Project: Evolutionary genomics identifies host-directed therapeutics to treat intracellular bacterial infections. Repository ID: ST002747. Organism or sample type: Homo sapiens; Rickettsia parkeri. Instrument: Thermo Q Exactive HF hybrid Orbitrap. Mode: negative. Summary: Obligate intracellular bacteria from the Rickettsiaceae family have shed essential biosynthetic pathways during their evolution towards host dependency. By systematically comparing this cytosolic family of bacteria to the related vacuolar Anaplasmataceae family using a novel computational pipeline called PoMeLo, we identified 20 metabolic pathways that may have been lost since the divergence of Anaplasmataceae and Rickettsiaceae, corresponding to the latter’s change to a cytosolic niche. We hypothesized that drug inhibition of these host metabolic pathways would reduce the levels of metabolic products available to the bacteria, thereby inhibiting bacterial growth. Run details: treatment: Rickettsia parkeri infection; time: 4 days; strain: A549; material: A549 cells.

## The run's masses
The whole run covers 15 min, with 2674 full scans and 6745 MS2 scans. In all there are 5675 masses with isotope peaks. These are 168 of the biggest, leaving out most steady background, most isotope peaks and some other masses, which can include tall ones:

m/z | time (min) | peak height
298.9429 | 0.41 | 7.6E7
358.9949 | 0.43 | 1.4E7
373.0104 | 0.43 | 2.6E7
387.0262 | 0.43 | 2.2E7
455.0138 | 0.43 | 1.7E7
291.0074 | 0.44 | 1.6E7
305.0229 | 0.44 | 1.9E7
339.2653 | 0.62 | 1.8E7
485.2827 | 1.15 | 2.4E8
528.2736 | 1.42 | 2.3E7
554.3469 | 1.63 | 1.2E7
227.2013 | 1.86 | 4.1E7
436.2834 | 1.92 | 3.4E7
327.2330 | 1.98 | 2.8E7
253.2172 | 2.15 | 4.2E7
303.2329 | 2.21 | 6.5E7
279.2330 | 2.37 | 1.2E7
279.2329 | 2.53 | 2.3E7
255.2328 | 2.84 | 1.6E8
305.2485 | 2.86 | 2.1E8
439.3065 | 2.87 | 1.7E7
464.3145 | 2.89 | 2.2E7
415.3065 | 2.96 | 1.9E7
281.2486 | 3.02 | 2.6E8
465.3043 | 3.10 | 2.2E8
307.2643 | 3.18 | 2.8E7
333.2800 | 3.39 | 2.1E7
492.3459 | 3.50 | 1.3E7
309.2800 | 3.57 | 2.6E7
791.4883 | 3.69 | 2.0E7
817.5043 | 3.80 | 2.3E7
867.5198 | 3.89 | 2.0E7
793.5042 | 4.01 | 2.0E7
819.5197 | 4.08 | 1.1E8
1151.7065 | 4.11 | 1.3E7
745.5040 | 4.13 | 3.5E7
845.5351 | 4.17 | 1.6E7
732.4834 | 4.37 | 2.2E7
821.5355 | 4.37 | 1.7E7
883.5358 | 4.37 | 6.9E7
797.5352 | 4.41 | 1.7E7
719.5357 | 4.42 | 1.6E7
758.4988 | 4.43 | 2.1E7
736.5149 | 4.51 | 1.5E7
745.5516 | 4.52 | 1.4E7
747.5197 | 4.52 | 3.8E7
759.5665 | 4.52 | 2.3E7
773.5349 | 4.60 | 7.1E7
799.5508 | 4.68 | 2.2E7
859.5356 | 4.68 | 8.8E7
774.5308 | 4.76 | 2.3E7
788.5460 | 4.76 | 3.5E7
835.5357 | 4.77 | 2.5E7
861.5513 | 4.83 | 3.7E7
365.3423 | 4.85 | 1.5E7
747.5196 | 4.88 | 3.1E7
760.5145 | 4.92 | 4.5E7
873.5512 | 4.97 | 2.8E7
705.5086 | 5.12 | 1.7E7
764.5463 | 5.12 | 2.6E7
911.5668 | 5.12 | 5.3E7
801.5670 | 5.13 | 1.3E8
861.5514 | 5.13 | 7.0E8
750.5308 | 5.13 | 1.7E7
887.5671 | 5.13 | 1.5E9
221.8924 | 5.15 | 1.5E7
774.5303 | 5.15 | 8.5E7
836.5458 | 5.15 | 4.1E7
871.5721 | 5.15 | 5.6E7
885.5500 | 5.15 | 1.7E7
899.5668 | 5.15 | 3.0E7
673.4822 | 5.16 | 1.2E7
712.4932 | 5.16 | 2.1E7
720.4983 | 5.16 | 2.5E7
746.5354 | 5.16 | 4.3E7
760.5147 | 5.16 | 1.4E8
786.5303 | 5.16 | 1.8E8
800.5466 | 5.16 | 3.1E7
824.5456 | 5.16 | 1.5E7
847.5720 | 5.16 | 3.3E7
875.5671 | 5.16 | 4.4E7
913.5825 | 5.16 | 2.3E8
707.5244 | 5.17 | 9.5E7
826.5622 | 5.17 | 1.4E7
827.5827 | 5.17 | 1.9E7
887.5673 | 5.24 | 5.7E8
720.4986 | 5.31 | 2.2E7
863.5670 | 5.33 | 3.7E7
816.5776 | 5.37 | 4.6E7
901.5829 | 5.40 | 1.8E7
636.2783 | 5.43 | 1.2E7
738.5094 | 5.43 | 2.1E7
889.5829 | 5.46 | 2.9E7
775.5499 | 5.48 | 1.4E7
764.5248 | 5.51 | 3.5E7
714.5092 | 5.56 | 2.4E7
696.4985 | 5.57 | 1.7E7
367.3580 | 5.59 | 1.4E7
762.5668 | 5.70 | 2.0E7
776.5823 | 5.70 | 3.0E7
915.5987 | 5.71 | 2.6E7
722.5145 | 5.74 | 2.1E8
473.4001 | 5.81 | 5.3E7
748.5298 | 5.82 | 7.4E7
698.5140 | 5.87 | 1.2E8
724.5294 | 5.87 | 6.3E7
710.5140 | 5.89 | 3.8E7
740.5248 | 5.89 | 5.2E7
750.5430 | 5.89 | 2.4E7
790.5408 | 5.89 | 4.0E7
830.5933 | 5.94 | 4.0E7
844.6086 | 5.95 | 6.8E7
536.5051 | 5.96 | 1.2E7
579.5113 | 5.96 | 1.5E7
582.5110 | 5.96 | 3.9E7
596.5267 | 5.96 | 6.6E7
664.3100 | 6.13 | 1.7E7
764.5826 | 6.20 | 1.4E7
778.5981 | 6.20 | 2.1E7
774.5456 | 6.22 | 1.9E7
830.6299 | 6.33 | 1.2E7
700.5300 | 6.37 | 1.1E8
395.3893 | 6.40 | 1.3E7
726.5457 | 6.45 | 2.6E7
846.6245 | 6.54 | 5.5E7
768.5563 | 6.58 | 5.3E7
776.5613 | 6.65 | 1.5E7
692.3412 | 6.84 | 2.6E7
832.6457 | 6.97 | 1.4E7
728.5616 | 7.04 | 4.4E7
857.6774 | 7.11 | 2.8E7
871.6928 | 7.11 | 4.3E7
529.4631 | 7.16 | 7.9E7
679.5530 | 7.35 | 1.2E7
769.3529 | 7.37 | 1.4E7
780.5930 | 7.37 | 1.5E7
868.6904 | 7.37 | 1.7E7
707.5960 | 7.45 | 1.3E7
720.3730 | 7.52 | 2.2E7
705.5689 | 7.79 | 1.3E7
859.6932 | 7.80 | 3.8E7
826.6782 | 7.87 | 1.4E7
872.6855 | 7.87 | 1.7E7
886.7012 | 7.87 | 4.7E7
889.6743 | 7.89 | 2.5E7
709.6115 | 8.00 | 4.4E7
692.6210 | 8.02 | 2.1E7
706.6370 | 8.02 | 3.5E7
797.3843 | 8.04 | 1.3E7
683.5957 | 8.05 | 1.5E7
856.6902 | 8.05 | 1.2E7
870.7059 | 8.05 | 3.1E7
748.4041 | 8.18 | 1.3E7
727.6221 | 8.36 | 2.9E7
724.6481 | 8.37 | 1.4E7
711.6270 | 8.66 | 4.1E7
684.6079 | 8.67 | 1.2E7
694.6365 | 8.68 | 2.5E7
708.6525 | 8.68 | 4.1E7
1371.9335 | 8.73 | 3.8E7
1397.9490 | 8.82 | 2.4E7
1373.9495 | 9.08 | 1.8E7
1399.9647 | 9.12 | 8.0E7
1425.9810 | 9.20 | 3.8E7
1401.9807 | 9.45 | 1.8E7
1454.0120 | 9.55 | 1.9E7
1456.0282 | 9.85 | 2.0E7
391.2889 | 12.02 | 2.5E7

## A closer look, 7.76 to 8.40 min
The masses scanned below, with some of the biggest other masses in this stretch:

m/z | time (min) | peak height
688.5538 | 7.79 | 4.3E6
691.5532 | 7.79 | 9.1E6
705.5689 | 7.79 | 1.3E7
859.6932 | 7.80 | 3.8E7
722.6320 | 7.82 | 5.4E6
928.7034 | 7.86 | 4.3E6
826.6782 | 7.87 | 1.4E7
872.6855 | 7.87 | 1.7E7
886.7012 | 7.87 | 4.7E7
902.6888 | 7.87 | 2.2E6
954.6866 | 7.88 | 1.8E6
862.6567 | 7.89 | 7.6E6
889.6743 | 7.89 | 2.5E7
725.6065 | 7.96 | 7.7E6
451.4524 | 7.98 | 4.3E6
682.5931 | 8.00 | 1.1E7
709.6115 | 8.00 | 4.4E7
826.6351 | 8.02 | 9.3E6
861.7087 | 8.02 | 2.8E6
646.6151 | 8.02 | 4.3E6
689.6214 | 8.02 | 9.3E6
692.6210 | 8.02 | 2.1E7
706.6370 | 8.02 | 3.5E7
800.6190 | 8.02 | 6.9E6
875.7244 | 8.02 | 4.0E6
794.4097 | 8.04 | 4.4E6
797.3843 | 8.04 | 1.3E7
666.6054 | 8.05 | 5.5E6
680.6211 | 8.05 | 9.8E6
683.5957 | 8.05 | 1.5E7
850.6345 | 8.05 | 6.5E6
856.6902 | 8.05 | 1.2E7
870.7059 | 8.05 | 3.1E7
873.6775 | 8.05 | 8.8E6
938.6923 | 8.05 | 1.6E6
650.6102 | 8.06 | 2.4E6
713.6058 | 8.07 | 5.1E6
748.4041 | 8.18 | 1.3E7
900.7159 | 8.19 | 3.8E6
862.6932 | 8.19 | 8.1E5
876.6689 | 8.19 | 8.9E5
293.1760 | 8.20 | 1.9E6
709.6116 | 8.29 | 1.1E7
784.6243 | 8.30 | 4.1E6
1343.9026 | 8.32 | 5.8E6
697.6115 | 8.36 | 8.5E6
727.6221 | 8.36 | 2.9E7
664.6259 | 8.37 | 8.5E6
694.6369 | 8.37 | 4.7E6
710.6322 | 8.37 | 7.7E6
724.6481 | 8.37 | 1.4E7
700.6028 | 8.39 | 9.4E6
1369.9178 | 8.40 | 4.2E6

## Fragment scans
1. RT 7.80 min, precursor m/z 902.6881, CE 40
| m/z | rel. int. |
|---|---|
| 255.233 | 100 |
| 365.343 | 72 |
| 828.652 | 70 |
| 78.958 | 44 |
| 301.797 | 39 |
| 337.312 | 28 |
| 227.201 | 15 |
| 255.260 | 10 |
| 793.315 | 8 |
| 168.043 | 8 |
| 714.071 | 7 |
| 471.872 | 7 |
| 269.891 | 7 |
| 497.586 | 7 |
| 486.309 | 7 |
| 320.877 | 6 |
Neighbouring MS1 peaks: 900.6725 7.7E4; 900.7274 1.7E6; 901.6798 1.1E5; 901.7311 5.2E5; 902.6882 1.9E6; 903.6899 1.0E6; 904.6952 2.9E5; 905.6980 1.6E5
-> Level 3: PC 16:0_24:1 | C48H94NO8P | [M+CH3COO]-.
Peak formulas, by exact mass: 78.958 = O3P-; 168.043 = C4H11NO4P-; 227.201 = C14H27O2-; 255.233 = C16H31O2-; 365.343 = C24H45O2-

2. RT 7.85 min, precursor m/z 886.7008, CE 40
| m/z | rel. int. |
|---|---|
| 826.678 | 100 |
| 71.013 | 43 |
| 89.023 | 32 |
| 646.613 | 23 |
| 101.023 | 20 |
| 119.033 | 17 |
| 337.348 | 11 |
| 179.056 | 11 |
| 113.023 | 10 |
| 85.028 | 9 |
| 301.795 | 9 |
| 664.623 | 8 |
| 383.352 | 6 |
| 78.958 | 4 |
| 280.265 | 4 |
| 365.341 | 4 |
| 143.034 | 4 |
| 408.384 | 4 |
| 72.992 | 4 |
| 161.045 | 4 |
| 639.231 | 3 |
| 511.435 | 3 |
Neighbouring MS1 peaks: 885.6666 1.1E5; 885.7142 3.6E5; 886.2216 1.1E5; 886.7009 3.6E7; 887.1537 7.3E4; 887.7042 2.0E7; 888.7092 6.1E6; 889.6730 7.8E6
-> The ion is C50H96NO11-. Estimated probability 0.99. Likely class: Sphingolipids.
Peak formulas, by exact mass: 179.056 = C6H11O6-; 337.348 = C23H45O-; 383.352 = C24H47O3-; 646.613 = C42H80NO3-; 664.623 = C42H82NO4-; 826.678 = C48H92NO9- (C2H4O2 lost)

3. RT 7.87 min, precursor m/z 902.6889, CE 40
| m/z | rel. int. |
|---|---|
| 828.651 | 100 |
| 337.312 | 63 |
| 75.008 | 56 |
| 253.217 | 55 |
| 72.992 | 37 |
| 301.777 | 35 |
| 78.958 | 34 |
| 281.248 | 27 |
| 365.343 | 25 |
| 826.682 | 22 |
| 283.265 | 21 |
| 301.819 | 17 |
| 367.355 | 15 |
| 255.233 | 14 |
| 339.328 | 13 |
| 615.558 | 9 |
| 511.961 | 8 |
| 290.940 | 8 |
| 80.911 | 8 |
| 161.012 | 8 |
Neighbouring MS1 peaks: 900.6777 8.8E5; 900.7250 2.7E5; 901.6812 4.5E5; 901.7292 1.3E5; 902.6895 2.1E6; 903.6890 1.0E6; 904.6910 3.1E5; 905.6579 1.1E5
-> PC 40:1, C48H94NO8P, [M+CH3COO]-; phosphatidylcholine by its class-specific fragments.
Peak formulas, by exact mass: 253.217 = C16H29O2-; 255.233 = C16H31O2-; 281.248 = C18H33O2-; 283.265 = C18H35O2-; 337.312 = C22H41O2-; 615.558 = C37H75O6-

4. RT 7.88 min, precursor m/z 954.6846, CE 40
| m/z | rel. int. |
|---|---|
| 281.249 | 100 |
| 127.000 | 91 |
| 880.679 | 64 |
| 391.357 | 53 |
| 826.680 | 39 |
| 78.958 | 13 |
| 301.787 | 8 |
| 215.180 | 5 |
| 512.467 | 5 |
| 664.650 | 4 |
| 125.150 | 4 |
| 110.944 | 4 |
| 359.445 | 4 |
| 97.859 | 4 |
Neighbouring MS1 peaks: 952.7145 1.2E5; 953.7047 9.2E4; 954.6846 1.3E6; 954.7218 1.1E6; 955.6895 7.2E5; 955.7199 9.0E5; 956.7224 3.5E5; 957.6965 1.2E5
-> Tentative composition C51H97NNaO13-. Another ion of the same compound would help confirm this.

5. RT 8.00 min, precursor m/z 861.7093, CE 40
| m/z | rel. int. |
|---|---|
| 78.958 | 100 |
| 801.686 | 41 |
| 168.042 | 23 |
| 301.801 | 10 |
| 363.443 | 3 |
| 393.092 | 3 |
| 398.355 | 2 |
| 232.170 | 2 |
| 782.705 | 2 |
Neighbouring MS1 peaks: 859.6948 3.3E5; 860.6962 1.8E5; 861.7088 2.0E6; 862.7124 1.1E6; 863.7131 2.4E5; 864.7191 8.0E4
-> Lipid: SM 42:0;O2 (C47H97N2O6P, [M+HCOO]-).
Peak formulas, by exact mass: 801.686 = C46H94N2O6P- (C2H4O2 lost)

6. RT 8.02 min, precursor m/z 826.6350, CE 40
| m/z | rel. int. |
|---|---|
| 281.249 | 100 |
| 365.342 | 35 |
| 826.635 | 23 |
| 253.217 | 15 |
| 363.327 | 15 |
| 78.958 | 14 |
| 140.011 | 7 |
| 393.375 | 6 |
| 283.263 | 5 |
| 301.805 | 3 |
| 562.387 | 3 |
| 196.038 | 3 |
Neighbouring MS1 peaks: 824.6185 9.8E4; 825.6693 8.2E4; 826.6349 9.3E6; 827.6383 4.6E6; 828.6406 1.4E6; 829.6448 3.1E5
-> PE 18:1_24:1, C47H90NO8P, [M-H]-; phosphatidylethanolamine by its class-specific fragments.
Peak formulas, by exact mass: 140.011 = C2H7NO4P-; 253.217 = C16H29O2-; 281.249 = C18H33O2-; 283.263 = C18H35O2-; 363.327 = C24H43O2-; 365.342 = C24H45O2-; 826.635 = C47H89NO8P- (precursor)

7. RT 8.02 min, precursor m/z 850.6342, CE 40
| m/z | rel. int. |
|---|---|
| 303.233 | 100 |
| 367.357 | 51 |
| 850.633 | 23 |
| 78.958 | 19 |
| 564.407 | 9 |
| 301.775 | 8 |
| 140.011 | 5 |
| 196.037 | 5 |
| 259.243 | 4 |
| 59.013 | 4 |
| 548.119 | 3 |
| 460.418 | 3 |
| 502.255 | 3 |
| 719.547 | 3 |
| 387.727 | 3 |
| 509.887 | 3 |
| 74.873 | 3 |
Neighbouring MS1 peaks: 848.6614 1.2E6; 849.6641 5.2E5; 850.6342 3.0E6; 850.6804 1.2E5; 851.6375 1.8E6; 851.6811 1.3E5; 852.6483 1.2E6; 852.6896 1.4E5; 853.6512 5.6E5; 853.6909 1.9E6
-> The fragments point to phosphatidylethanolamine: PE 20:4_24:0, C49H90NO8P, [M-H]-.
Peak formulas, by exact mass: 259.243 = C19H31-; 303.233 = C20H31O2-; 367.357 = C24H47O2-; 850.633 = C49H89NO8P- (precursor)

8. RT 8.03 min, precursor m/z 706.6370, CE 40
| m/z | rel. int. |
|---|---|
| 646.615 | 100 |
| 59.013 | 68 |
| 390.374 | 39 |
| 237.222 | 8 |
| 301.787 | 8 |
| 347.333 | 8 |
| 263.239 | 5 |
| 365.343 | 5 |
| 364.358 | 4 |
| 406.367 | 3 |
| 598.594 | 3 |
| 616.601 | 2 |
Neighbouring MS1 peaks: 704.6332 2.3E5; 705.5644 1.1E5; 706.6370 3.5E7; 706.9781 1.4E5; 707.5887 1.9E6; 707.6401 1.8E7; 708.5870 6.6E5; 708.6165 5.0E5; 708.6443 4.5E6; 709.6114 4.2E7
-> The ion is C44H84NO5-. Estimated probability 1.00. Likely class: Sphingolipids.
Peak formulas, by exact mass: 237.222 = C16H29O-; 364.358 = C24H46NO-; 365.343 = C24H45O2-; 390.374 = C26H48NO-; 646.615 = C42H80NO3- (C2H4O2 lost)

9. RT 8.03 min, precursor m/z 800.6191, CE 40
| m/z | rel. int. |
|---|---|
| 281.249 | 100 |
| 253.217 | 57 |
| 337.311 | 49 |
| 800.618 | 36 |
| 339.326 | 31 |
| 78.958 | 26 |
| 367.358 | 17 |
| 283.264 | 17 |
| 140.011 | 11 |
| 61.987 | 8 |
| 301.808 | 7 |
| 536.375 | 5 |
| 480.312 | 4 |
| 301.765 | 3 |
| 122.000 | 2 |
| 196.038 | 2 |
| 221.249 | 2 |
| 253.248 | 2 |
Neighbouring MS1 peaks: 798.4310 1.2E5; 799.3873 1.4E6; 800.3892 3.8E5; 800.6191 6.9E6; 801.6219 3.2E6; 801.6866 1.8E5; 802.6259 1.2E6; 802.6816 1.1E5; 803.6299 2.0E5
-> PE 40:1, C45H88NO8P, [M-H]-; phosphatidylethanolamine by its class-specific fragments. Only the total of carbons and double bonds is known.
Peak formulas, by exact mass: 140.011 = C2H7NO4P-; 253.217 = C16H29O2-; 281.249 = C18H33O2-; 283.264 = C18H35O2-; 337.311 = C22H41O2-; 339.326 = C22H43O2-; 367.358 = C24H47O2-; 800.618 = C45H87NO8P- (precursor)

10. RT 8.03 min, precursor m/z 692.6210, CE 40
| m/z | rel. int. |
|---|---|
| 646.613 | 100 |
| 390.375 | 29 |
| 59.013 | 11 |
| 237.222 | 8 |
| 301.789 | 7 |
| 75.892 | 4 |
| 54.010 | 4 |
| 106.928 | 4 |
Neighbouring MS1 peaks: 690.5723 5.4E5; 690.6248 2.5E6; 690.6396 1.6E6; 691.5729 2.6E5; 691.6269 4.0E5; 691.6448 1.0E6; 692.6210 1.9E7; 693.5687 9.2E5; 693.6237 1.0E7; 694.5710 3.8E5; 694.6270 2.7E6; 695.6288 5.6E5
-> Elutes with scan 8, and together they fit one molecule, C42H81NO3, as [M+CH3COO]- there and [M+HCOO]- here. The ion is then C43H82NO5-.
Peak formulas, by exact mass: 237.222 = C16H29O-; 646.613 = C42H80NO3- (CH2O2 lost)

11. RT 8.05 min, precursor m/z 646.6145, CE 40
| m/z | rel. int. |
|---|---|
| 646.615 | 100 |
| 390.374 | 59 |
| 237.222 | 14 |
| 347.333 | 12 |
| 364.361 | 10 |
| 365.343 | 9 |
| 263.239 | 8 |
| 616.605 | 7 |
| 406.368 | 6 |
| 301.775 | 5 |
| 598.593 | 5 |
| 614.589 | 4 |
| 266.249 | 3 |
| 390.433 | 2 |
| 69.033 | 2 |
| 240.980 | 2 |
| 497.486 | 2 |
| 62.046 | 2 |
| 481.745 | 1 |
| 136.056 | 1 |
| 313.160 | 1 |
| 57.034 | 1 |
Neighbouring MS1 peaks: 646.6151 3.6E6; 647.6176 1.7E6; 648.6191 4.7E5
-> Appears at about the same time as scan 8, and together they fit one molecule, C42H81NO3, as [M+CH3COO]- there and [M-H]- here. So this ion is probably C42H80NO3-.
Peak formulas, by exact mass: 237.222 = C16H29O-; 263.239 = C18H31O-; 266.249 = C17H32NO-; 365.343 = C24H45O2-; 390.374 = C26H48NO-; 406.368 = C26H48NO2-; 598.593 = C41H76NO- (CH4O2 lost); 614.589 = C41H76NO2- (CH4O lost); 616.605 = C41H78NO2- (CH2O lost); 646.615 = C42H80NO3- (precursor)

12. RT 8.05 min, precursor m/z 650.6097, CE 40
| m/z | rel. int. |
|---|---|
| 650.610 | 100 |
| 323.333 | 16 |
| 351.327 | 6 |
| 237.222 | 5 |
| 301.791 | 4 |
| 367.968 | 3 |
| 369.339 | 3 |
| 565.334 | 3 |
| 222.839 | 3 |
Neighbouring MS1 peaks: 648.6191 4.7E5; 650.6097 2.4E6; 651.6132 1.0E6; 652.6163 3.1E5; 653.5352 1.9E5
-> Ion C41H80NO4-, likely [M-H]- of C41H81NO4; structure open. Estimated probability 0.94.
Peak formulas, by exact mass: 237.222 = C16H29O-; 323.333 = C22H43O-; 351.327 = C23H43O2-; 650.610 = C41H80NO4- (precursor)

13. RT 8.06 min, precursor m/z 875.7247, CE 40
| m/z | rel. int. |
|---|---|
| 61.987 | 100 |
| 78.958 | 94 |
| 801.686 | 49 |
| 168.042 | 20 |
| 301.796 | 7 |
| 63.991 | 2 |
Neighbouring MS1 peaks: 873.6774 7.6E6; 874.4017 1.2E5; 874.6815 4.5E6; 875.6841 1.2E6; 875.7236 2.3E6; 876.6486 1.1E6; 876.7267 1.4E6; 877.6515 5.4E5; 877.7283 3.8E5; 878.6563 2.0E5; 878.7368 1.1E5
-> Elutes with scan 5, and the two masses fit one molecule, C47H97N2O6P, as [M+HCOO]- there and [M+CH3COO]- here. That would make the ion C49H100N2O8P-.

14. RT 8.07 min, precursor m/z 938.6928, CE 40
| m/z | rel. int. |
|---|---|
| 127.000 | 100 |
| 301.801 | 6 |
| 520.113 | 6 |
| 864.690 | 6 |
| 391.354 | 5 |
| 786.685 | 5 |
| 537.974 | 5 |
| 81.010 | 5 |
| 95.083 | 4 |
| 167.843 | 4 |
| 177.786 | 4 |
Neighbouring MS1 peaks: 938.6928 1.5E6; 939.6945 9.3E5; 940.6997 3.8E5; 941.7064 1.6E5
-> Tentative composition C51H97NNaO12-. Another ion of the same compound would help confirm this.

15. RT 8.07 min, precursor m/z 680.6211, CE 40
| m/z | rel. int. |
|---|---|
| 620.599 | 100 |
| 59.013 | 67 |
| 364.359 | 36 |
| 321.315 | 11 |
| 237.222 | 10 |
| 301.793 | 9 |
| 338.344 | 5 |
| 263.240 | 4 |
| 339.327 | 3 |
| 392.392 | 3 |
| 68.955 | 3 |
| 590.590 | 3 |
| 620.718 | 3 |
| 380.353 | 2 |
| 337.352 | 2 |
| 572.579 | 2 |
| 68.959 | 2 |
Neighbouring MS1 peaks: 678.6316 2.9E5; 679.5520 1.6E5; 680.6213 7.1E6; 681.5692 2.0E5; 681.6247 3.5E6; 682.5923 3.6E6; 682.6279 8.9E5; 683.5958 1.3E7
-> The ion is C42H82NO5-. Estimated probability 1.00. Likely class: Sphingolipids.
Peak formulas, by exact mass: 237.222 = C16H29O-; 321.315 = C22H41O-; 338.344 = C22H44NO-; 364.359 = C24H46NO-; 620.599 = C40H78NO3- (C2H4O2 lost)

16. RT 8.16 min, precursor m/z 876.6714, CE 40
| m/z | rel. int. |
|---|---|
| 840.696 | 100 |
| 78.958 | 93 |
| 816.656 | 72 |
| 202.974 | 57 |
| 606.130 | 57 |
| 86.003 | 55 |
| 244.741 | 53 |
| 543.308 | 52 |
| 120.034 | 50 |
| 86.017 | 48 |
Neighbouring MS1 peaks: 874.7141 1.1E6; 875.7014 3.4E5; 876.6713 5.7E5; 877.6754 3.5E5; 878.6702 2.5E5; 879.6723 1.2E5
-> Tentative composition C48H95NO10P-.

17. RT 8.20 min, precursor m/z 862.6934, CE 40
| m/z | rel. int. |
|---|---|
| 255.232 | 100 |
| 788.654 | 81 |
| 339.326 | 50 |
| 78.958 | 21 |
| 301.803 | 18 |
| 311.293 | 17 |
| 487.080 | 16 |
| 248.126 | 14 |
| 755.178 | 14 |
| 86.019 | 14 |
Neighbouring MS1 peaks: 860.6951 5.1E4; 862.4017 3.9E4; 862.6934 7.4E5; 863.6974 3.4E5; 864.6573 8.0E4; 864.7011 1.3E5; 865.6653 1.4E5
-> Ion C48H97NO9P-, likely [M+CH3COO]- of C46H94NO7P; structure open. Estimated probability 0.95. Likely class: Glycerophospholipids.
Peak formulas, by exact mass: 78.958 = O3P-; 255.232 = C16H31O2-; 339.326 = C22H43O2-; 788.654 = C45H91NO7P- (C3H6O2 lost)

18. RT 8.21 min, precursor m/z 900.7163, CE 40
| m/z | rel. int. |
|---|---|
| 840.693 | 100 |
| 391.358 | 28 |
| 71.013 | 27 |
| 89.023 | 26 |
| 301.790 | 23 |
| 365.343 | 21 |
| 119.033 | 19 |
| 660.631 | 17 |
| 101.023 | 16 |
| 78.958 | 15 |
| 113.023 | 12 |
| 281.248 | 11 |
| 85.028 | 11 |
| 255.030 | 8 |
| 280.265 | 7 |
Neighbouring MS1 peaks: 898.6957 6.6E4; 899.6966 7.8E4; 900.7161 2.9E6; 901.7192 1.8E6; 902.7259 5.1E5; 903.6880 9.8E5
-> Ion C51H98NO11-, likely [M+CH3COO]- of C49H95NO9; structure open. Estimated probability 0.98.
Peak formulas, by exact mass: 71.013 = C3H3O2-; 101.023 = C4H5O3-; 280.265 = C18H34NO-; 281.248 = C18H33O2-; 365.343 = C24H45O2-; 391.358 = C26H47O2-; 660.631 = C43H82NO3-; 840.693 = C49H94NO9- (C2H4O2 lost)

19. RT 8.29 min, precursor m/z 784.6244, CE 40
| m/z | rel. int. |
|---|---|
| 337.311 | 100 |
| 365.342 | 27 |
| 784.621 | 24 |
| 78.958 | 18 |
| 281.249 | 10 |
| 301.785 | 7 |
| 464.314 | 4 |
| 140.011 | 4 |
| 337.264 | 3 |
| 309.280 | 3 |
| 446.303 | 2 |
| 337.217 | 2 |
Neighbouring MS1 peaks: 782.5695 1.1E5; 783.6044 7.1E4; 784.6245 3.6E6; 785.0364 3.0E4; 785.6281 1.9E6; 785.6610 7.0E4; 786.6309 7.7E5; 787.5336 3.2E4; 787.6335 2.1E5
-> Ion C45H87NO7P-, likely [M-H]- of C45H88NO7P; structure open. Estimated probability 0.98. Likely class: Glycerophospholipids.
Peak formulas, by exact mass: 140.011 = C2H7NO4P-; 337.311 = C22H41O2-; 365.342 = C24H45O2-; 464.314 = C23H47NO6P-; 784.621 = C45H87NO7P- (precursor)

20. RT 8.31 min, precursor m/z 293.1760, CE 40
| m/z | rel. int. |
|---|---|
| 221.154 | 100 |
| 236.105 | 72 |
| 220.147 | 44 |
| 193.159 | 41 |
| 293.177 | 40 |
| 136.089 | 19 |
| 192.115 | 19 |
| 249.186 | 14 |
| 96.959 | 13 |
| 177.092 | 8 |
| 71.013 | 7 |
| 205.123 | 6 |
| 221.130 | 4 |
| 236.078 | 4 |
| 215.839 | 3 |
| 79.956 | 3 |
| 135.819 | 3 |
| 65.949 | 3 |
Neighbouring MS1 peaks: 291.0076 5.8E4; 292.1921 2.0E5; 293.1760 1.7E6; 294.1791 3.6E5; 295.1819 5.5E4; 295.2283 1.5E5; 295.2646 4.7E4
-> The ion is best explained as C17H25O4-.
Peak formulas, by exact mass: 136.089 = C9H12O-•; 177.092 = C11H13O2-; 192.115 = C12H16O2-•; 193.159 = C13H21O-; 205.123 = C13H17O2- (C4H8O2 lost); 220.147 = C14H20O2-•; 221.154 = C14H21O2- (C3H4O2 lost); 236.105 = C13H16O4-•; 249.186 = C16H25O2- (CO2 lost); 293.177 = C17H25O4- (precursor)

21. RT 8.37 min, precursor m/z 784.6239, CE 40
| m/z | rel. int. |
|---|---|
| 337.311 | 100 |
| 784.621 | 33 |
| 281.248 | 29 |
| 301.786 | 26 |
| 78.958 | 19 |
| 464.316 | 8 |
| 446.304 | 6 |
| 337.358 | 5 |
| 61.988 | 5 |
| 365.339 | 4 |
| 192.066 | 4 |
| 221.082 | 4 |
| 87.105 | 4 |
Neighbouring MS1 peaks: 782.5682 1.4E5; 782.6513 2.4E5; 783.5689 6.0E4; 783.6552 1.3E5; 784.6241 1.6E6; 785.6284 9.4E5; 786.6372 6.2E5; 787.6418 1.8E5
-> The ion is C45H87NO7P-. Estimated probability 0.98. Likely class: Glycerophospholipids.
Peak formulas, by exact mass: 78.958 = O3P-; 192.066 = C10H10NO3-; 221.082 = C12H13O4-; 281.248 = C18H33O2-; 337.311 = C22H41O2-; 446.304 = C23H45NO5P-; 784.621 = C45H87NO7P- (precursor)

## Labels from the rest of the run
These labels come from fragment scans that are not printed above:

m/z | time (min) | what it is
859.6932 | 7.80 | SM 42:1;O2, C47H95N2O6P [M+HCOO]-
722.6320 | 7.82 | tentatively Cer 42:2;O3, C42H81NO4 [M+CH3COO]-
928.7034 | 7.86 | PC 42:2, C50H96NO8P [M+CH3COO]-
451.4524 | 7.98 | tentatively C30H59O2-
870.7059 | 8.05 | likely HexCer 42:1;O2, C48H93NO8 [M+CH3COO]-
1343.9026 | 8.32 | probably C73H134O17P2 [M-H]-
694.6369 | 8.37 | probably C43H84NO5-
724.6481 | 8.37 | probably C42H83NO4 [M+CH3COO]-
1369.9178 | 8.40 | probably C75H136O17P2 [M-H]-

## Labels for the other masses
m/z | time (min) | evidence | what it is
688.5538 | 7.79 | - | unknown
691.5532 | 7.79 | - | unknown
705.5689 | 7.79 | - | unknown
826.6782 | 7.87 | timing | probably [M-H]- of the molecule that gives 886.7012 (C48H93NO9)
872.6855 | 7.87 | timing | probably [M+HCOO]- of the molecule that gives 886.7012 (C48H93NO9)
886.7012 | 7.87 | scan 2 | C50H96NO11-, which with 826.6782, 872.6855, 862.6567 and 889.6743 fits [M+CH3COO]- of C48H93NO9
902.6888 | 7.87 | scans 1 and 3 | PC 16:0_24:1, C48H94NO8P [M+CH3COO]-
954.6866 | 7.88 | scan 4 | tentatively C51H97NNaO13-
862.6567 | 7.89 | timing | probably [M+Cl]- of the molecule that gives 886.7012 (C48H93NO9)
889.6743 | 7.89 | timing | probably [M+NO3]- of the molecule that gives 886.7012 (C48H93NO9)
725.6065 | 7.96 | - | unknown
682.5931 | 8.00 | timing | probably [M+Cl]- of the molecule that gives 706.6370 (C42H81NO3)
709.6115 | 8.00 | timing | probably [M+NO3]- of the molecule that gives 706.6370 (C42H81NO3)
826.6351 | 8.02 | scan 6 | PE 18:1_24:1, C47H90NO8P [M-H]-
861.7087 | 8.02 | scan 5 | SM 42:0;O2, C47H97N2O6P [M+HCOO]-
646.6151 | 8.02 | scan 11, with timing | probably [M-H]- of the molecule that gives 706.6370 (C42H81NO3)
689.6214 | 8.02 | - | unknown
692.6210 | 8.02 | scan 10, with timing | probably [M+HCOO]- of the molecule that gives 706.6370 (C42H81NO3)
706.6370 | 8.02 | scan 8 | C44H84NO5-, which with 646.6151, 692.6210, 682.5931 and 709.6115 fits [M+CH3COO]- of C42H81NO3
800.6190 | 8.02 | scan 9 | PE 40:1, C45H88NO8P [M-H]-
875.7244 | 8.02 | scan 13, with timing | probably [M+CH3COO]- of the molecule that gives 861.7087 (SM 42:0;O2)
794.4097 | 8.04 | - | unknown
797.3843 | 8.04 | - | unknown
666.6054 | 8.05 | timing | probably [M+HCOO]- of the molecule that gives 680.6211 (C40H79NO3)
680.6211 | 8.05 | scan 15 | C42H82NO5-, which with 666.6054 and 683.5957 fits [M+CH3COO]- of C40H79NO3
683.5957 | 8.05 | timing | probably [M+NO3]- of the molecule that gives 680.6211 (C40H79NO3)
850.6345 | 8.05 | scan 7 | PE 20:4_24:0, C49H90NO8P [M-H]-
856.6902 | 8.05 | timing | probably [M+HCOO]- of the molecule that gives 870.7059 (likely HexCer 42:1;O2)
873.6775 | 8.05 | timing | probably [M+NO3]- of the molecule that gives 870.7059 (likely HexCer 42:1;O2)
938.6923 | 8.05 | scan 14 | tentatively C51H97NNaO12-
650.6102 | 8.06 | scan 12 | probably C41H81NO4 [M-H]-
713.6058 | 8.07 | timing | probably [M+NO3]- of the molecule that gives 650.6102 (C41H81NO4)
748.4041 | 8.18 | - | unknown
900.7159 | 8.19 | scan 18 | probably C49H95NO9 [M+CH3COO]-
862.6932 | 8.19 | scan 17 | probably C46H94NO7P [M+CH3COO]-
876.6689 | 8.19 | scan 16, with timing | tentatively C48H95NO10P-, though it may just be [M+Cl]- of the molecule that gives 900.7159 (C49H95NO9)
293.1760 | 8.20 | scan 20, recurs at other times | C17H25O4- (perhaps background, or a peak's tail)
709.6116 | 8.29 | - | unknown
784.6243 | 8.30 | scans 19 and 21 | probably C45H88NO7P [M-H]-
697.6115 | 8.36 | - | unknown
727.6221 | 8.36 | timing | probably [M+NO3]- of the molecule that gives 724.6481 (C42H83NO4)
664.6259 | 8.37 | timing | probably [M-H]- of the molecule that gives 724.6481 (C42H83NO4)
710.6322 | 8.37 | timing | probably [M+HCOO]- of the molecule that gives 724.6481 (C42H83NO4)
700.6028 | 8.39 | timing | probably [M+Cl]- of the molecule that gives 724.6481 (C42H83NO4)

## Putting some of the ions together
- At 7.87 min, 5 masses probably come from one molecule, C48H93NO9: 886.7012 [M+CH3COO]-, 826.6782 [M-H]-, 872.6855 [M+HCOO]-, 862.6567 [M+Cl]- and 889.6743 [M+NO3]-.
- At 8.02 min, 2 masses probably come from one molecule, SM 42:0;O2 (C47H97N2O6P): 861.7087 [M+HCOO]- and 875.7244 [M+CH3COO]-.
- At 8.02 min, 5 masses probably come from one molecule, C42H81NO3: 706.6370 [M+CH3COO]-, 646.6151 [M-H]-, 692.6210 [M+HCOO]-, 682.5931 [M+Cl]- and 709.6115 [M+NO3]-.
- At 8.05 min, 3 masses probably come from one molecule, likely HexCer 42:1;O2 (C48H93NO8): 870.7059 [M+CH3COO]-, 856.6902 [M+HCOO]- and 873.6775 [M+NO3]-.
- At 8.05 min, 3 masses probably come from one molecule, C40H79NO3: 680.6211 [M+CH3COO]-, 666.6054 [M+HCOO]- and 683.5957 [M+NO3]-.
- At 8.06 min, 2 masses probably come from one molecule, C41H81NO4: 650.6102 [M-H]- and 713.6058 [M+NO3]-.
- At 8.37 min, 5 masses probably come from one molecule, C42H83NO4: 724.6481 [M+CH3COO]-, 664.6259 [M-H]-, 710.6322 [M+HCOO]-, 700.6028 [M+Cl]- and 727.6221 [M+NO3]-.